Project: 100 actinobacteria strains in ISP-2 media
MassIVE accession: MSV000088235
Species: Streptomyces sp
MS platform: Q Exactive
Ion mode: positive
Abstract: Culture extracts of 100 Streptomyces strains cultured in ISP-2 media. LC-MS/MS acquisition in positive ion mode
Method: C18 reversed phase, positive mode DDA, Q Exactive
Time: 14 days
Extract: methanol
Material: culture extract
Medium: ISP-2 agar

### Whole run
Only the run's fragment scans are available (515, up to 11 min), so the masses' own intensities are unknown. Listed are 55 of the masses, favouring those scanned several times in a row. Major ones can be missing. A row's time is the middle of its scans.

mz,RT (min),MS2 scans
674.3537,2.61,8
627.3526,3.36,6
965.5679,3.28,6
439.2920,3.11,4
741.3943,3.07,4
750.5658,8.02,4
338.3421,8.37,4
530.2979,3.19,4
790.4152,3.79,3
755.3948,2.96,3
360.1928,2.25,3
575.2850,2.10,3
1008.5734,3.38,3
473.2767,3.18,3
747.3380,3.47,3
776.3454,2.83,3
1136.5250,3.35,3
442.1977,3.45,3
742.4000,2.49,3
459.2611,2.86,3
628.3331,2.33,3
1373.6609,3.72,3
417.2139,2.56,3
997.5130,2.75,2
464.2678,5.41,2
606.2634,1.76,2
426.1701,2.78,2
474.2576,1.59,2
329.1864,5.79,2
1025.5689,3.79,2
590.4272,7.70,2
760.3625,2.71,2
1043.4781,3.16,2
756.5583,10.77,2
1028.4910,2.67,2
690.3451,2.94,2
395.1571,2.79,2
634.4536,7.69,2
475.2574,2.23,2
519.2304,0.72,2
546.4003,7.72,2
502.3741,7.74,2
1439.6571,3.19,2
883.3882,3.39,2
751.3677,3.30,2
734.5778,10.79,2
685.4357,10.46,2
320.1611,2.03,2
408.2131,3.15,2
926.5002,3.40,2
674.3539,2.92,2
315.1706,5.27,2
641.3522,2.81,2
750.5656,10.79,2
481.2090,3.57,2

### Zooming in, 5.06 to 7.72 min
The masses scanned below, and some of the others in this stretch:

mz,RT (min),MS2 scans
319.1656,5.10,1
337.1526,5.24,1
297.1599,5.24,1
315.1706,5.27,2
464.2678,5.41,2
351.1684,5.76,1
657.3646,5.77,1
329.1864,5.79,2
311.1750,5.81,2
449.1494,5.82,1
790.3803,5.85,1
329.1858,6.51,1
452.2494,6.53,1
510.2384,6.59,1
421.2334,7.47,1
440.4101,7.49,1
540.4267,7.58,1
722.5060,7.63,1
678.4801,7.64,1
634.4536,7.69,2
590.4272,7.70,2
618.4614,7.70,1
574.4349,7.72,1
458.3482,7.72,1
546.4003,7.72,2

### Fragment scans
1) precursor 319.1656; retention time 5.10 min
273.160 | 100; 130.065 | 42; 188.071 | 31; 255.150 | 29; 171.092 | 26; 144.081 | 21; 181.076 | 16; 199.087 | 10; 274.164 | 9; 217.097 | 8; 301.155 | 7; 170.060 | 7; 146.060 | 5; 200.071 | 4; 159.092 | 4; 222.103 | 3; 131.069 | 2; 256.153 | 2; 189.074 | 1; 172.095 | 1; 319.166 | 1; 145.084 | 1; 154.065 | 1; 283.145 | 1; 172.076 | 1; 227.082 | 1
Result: Tentatively 2-[(2-butoxyacetyl)amino]-3-(1H-indol-3-yl)propanoic acid, CCCCOCC(=O)NC(Cc1c[nH]c2ccccc12)C(=O)O or a related isomer (C17H22N2O4, [M+H]+). Class: Carboxylic acids and derivatives.
Annotated peaks:
  319.166 = precursor
  301.155 = C17H21N2O3+ loss of H2O
  273.160 = C16H21N2O2+ loss of CH2O2
  255.150 = C16H19N2O+ loss of CH2O2 + H2O
  217.097 = C12H13N2O2+
  200.071 = C12H10NO2+
  199.087 = C12H11N2O+
  188.071 = C11H10NO2+
  171.092 = C11H11N2+
  170.060 = C11H8NO+
  146.060 = C9H8NO+
  144.081 = C10H10N+
  130.065 = C9H8N+
Possible structures for C17H22N2O4 [M+H]+ (probability):
  2-[(2-butoxyacetyl)amino]-3-(1H-indol-3-yl)propanoic acid, CCCCOCC(=O)NC(Cc1c[nH]c2ccccc12)C(=O)O: 18%
  not listed: 82%

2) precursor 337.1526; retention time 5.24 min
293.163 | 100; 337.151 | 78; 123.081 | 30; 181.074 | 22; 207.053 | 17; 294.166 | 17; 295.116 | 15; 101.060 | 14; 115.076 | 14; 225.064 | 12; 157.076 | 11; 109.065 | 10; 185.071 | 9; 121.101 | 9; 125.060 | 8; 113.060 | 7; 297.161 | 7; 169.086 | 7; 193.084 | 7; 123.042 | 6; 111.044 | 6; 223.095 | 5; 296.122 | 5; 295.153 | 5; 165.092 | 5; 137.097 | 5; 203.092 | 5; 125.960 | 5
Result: Likely formula C18H22N2O3 ([M+Na]+, ion C18H22N2NaO3+).
Annotated peaks:
  337.151 = precursor
  297.161 = C18H21N2O2+ loss of HNaO
  293.163 = C17H22N2NaO+ loss of CO2
  225.064 = C11H10N2NaO2+
  207.053 = C11H8N2NaO+
  193.084 = C9H14NaO3+
  185.071 = C11H9N2O+
  181.074 = C10H10N2Na+
  169.086 = C9H13O3+
  165.092 = C10H13O2+
  157.076 = C10H9N2+
  137.097 = C9H13O+
  125.060 = C7H9O2+
  123.081 = C8H11O+
  123.042 = C5H8NaO2+
  121.101 = C9H13+
  115.076 = C6H11O2+
  113.060 = C6H9O2+
  111.044 = C6H7O2+
  109.065 = C7H9O+
  101.060 = C5H9O2+

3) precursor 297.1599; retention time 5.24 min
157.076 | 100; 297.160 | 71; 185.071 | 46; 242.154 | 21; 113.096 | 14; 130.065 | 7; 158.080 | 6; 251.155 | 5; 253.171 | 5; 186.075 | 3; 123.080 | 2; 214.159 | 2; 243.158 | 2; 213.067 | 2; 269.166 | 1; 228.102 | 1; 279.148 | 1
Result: Appears at about the same time as scan 2, and together they fit one molecule, C18H22N2O3, as [M+Na]+ there and [M+H-H2O]+ here. The ion is then C18H21N2O2+.
Annotated peaks:
  297.160 = precursor
  253.171 = C17H21N2+ loss of CO2
  251.155 = C17H19N2+ loss of CH2O2
  242.154 = C16H20NO+ loss of C2HNO
  185.071 = C11H9N2O+
  157.076 = C10H9N2+
  130.065 = C9H8N+
  113.096 = C7H13O+

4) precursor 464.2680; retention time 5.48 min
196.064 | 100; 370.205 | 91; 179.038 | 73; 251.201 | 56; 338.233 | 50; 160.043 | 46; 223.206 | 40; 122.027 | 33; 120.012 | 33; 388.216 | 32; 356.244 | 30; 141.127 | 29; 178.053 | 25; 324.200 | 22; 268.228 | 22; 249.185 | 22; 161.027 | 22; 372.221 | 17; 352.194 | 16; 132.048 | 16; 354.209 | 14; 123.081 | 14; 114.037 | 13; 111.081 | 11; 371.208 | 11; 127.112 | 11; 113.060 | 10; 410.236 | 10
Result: Small ions: 141.127 C9H17O+, 127.112 C8H15O+, 123.081 C8H11O+, 113.060 C6H9O2+, 111.081 C7H11O+. Formula candidates: C22H42NO7S+, score 0.27.

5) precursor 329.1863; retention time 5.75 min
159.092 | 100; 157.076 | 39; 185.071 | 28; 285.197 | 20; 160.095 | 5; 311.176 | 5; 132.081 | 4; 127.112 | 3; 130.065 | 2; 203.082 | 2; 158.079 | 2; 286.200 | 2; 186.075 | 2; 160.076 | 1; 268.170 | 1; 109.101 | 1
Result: Likely formula C19H24N2O3 ([M+H]+, ion C19H25N2O3+).
Annotated peaks:
  311.176 = C19H23N2O2+ loss of H2O
  285.197 = C18H25N2O+ loss of CO2
  185.071 = C11H9N2O+
  159.092 = C10H11N2+
  157.076 = C10H9N2+

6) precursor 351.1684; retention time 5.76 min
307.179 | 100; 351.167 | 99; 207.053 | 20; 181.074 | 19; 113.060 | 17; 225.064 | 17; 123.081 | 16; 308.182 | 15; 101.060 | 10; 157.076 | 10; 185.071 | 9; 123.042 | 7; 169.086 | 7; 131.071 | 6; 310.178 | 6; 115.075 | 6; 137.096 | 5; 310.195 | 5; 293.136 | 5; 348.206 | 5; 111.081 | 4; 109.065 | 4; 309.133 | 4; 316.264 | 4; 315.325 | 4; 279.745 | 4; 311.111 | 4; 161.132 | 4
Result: Comes out with scan 5, and the two masses fit one molecule, C19H24N2O3, as [M+H]+ there and [M+Na]+ here. So this ion is probably C19H24N2NaO3+.
Annotated peaks:
  351.167 = precursor
  307.179 = C18H24N2NaO+ loss of CO2
  225.064 = C11H10N2NaO2+
  207.053 = C11H8N2NaO+
  185.071 = C11H9N2O+
  181.074 = C10H10N2Na+
  169.086 = C9H13O3+
  157.076 = C10H9N2+
  137.096 = C9H13O+
  131.071 = C6H11O3+
  123.081 = C8H11O+
  123.042 = C5H8NaO2+
  115.075 = C6H11O2+
  113.060 = C6H9O2+
  111.081 = C7H11O+
  109.065 = C7H9O+
  101.060 = C5H9O2+

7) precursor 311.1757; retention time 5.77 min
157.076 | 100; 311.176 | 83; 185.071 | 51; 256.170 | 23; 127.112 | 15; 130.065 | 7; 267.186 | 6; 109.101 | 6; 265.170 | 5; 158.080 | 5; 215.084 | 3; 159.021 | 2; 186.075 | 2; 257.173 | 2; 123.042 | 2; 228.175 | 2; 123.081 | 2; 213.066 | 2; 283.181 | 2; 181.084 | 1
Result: Comes out with scan 5, and together they fit one molecule, C19H24N2O3, as [M+H]+ there and [M+H-H2O]+ here. So this ion is probably C19H23N2O2+.
Annotated peaks:
  311.176 = precursor
  267.186 = C18H23N2+ loss of CO2
  265.170 = C18H21N2+ loss of CH2O2
  256.170 = C17H22NO+ loss of C2HNO
  185.071 = C11H9N2O+
  157.076 = C10H9N2+
  130.065 = C9H8N+
  127.112 = C8H15O+
  109.101 = C8H13+

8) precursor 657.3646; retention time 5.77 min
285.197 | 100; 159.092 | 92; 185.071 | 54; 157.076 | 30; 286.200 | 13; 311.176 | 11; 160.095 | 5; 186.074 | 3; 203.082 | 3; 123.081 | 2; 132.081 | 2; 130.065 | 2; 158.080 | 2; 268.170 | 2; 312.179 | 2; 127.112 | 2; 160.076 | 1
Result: Comes out with scan 5, and together they fit one molecule, C19H24N2O3, as [M+H]+ there and [2M+H]+ here. Without that clue: Small ions: 159.092 C10H11N2+, 157.076 C10H9N2+.

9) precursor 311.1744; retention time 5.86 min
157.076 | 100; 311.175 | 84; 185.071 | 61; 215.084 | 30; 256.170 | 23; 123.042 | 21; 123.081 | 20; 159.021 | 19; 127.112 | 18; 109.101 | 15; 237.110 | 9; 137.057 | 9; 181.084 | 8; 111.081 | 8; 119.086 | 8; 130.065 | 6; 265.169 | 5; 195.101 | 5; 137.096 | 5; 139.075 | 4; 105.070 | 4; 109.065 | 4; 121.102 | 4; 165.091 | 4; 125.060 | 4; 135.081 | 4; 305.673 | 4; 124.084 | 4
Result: Appears at about the same time as scan 5, and the two masses fit one molecule, C19H24N2O3, as [M+H]+ there and [M+H-H2O]+ here. That would make the ion C19H23N2O2+.
Annotated peaks:
  311.175 = precursor
  265.169 = C18H21N2+ loss of CH2O2
  256.170 = C17H22NO+ loss of C2HNO
  185.071 = C11H9N2O+
  157.076 = C10H9N2+
  139.075 = C8H11O2+
  137.096 = C9H13O+
  130.065 = C9H8N+
  127.112 = C8H15O+
  123.081 = C8H11O+
  121.102 = C9H13+
  119.086 = C9H11+
  111.081 = C7H11O+
  109.101 = C8H13+
  109.065 = C7H9O+
  105.070 = C8H9+

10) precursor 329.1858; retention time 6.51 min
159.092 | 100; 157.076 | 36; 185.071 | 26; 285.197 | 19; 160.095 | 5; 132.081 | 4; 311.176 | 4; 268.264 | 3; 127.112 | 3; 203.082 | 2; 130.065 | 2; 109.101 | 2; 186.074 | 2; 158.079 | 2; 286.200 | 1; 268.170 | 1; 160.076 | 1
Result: Likely formula C19H24N2O3 ([M+H]+, ion C19H25N2O3+).
Annotated peaks:
  285.197 = C18H25N2O+ loss of CO2
  185.071 = C11H9N2O+
  159.092 = C10H11N2+
  157.076 = C10H9N2+
  132.081 = C9H10N+

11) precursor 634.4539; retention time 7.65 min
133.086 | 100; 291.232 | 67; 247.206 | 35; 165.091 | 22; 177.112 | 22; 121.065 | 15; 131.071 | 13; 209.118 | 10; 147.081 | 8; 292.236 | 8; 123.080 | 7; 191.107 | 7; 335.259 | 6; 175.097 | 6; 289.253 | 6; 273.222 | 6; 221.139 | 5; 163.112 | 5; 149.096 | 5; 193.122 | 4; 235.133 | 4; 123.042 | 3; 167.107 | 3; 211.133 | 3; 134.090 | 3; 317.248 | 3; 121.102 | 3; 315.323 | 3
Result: Tentatively Nonoxynol-9, CCCCCCCCCc1ccc(OCCOCCOCCOCCOCCOCCOCCOCCOCCO)cc1 (C33H60O10, [M+NH4]+). Class: Phenol ethers.
Annotated peaks:
  335.259 = C21H35O3+
  291.232 = C19H31O2+
  289.253 = C20H33O+
  273.222 = C19H29O+
  247.206 = C17H27O+
  221.139 = C10H21O5+
  209.118 = C12H17O3+
  191.107 = C12H15O2+
  177.112 = C8H17O4+
  175.097 = C8H15O4+
  165.091 = C10H13O2+
  163.112 = C11H15O+
  149.096 = C10H13O+
  147.081 = C10H11O+
  133.086 = C6H13O3+
  131.071 = C6H11O3+
  123.080 = C8H11O+
  121.065 = C8H9O+
Possible structures for C33H60O10 [M+NH4]+ (probability):
  Nonoxynol-9, CCCCCCCCCc1ccc(OCCOCCOCCOCCOCCOCCOCCOCCOCCO)cc1: 64%
  CCC(C)CC(C)(CC)c1ccc(OCCOCCOCCOCCOCCOCCOCCOCCOCCO)cc1: 6%
  CCC(C)CCC(CC)c1ccc(OCCOCCOCCOCCOCCOCCOCCOCCOCCO)cc1: 5%
  CCCCCCC(C)(C)c1ccc(OCCOCCOCCOCCOCCOCCOCCOCCOCCO)cc1: 4%
  not listed: 21%

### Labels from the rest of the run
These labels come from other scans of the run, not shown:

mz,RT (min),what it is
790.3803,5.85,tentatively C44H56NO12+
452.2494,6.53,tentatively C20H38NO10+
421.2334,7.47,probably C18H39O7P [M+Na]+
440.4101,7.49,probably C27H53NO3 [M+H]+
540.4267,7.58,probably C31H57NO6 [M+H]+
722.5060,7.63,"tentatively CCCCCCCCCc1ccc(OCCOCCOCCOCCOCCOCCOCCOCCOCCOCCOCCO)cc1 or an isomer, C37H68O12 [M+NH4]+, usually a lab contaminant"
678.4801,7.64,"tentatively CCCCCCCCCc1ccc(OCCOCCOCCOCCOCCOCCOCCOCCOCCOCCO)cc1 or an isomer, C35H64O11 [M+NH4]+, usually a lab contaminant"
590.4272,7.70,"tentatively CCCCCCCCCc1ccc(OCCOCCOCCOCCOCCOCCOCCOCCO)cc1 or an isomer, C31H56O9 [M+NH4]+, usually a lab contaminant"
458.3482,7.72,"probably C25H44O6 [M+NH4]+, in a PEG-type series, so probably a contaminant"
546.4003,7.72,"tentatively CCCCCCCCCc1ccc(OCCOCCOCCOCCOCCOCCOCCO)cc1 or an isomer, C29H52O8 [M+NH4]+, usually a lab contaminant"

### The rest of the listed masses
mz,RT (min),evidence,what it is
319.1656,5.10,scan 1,"tentatively 2-[(2-butoxyacetyl)amino]-3-(1H-indol-3-yl)propanoic acid or an isomer, C17H22N2O4 [M+H]+"
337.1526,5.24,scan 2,probably C18H22N2O3 [M+Na]+
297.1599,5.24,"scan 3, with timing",probably [M+H-H2O]+ of the molecule that gives 337.1526 (C18H22N2O3)
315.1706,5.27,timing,probably [M+H]+ of the molecule that gives 337.1526 (C18H22N2O3)
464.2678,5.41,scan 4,unlabelled
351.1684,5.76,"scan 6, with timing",probably [M+Na]+ of the molecule that gives 329.1864 (C19H24N2O3)
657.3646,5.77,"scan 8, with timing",probably [2M+H]+ of the molecule that gives 329.1864 (C19H24N2O3)
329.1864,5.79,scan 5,probably C19H24N2O3 [M+H]+
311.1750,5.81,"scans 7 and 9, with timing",probably [M+H-H2O]+ of the molecule that gives 329.1864 (C19H24N2O3)
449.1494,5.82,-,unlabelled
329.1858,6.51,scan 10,probably C19H24N2O3 [M+H]+
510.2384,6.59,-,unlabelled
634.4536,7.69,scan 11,"tentatively Nonoxynol-9, C33H60O10 [M+NH4]+, usually a lab contaminant"
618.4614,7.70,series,"likely a PEG-type polymer or detergent, one of a series 44.026 Da apart in neutral mass"
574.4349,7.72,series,"likely a PEG-type polymer or detergent, one of a series 44.026 Da apart in neutral mass"

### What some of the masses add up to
- At 5.24 min, 3 masses probably come from one molecule, C18H22N2O3: 337.1526 [M+Na]+, 315.1706 [M+H]+ and 297.1599 [M+H-H2O]+.
- At 5.79 min, 4 masses probably come from one molecule, C19H24N2O3: 329.1864 [M+H]+, 351.1684 [M+Na]+, 311.1750 [M+H-H2O]+ and 657.3646 [2M+H]+.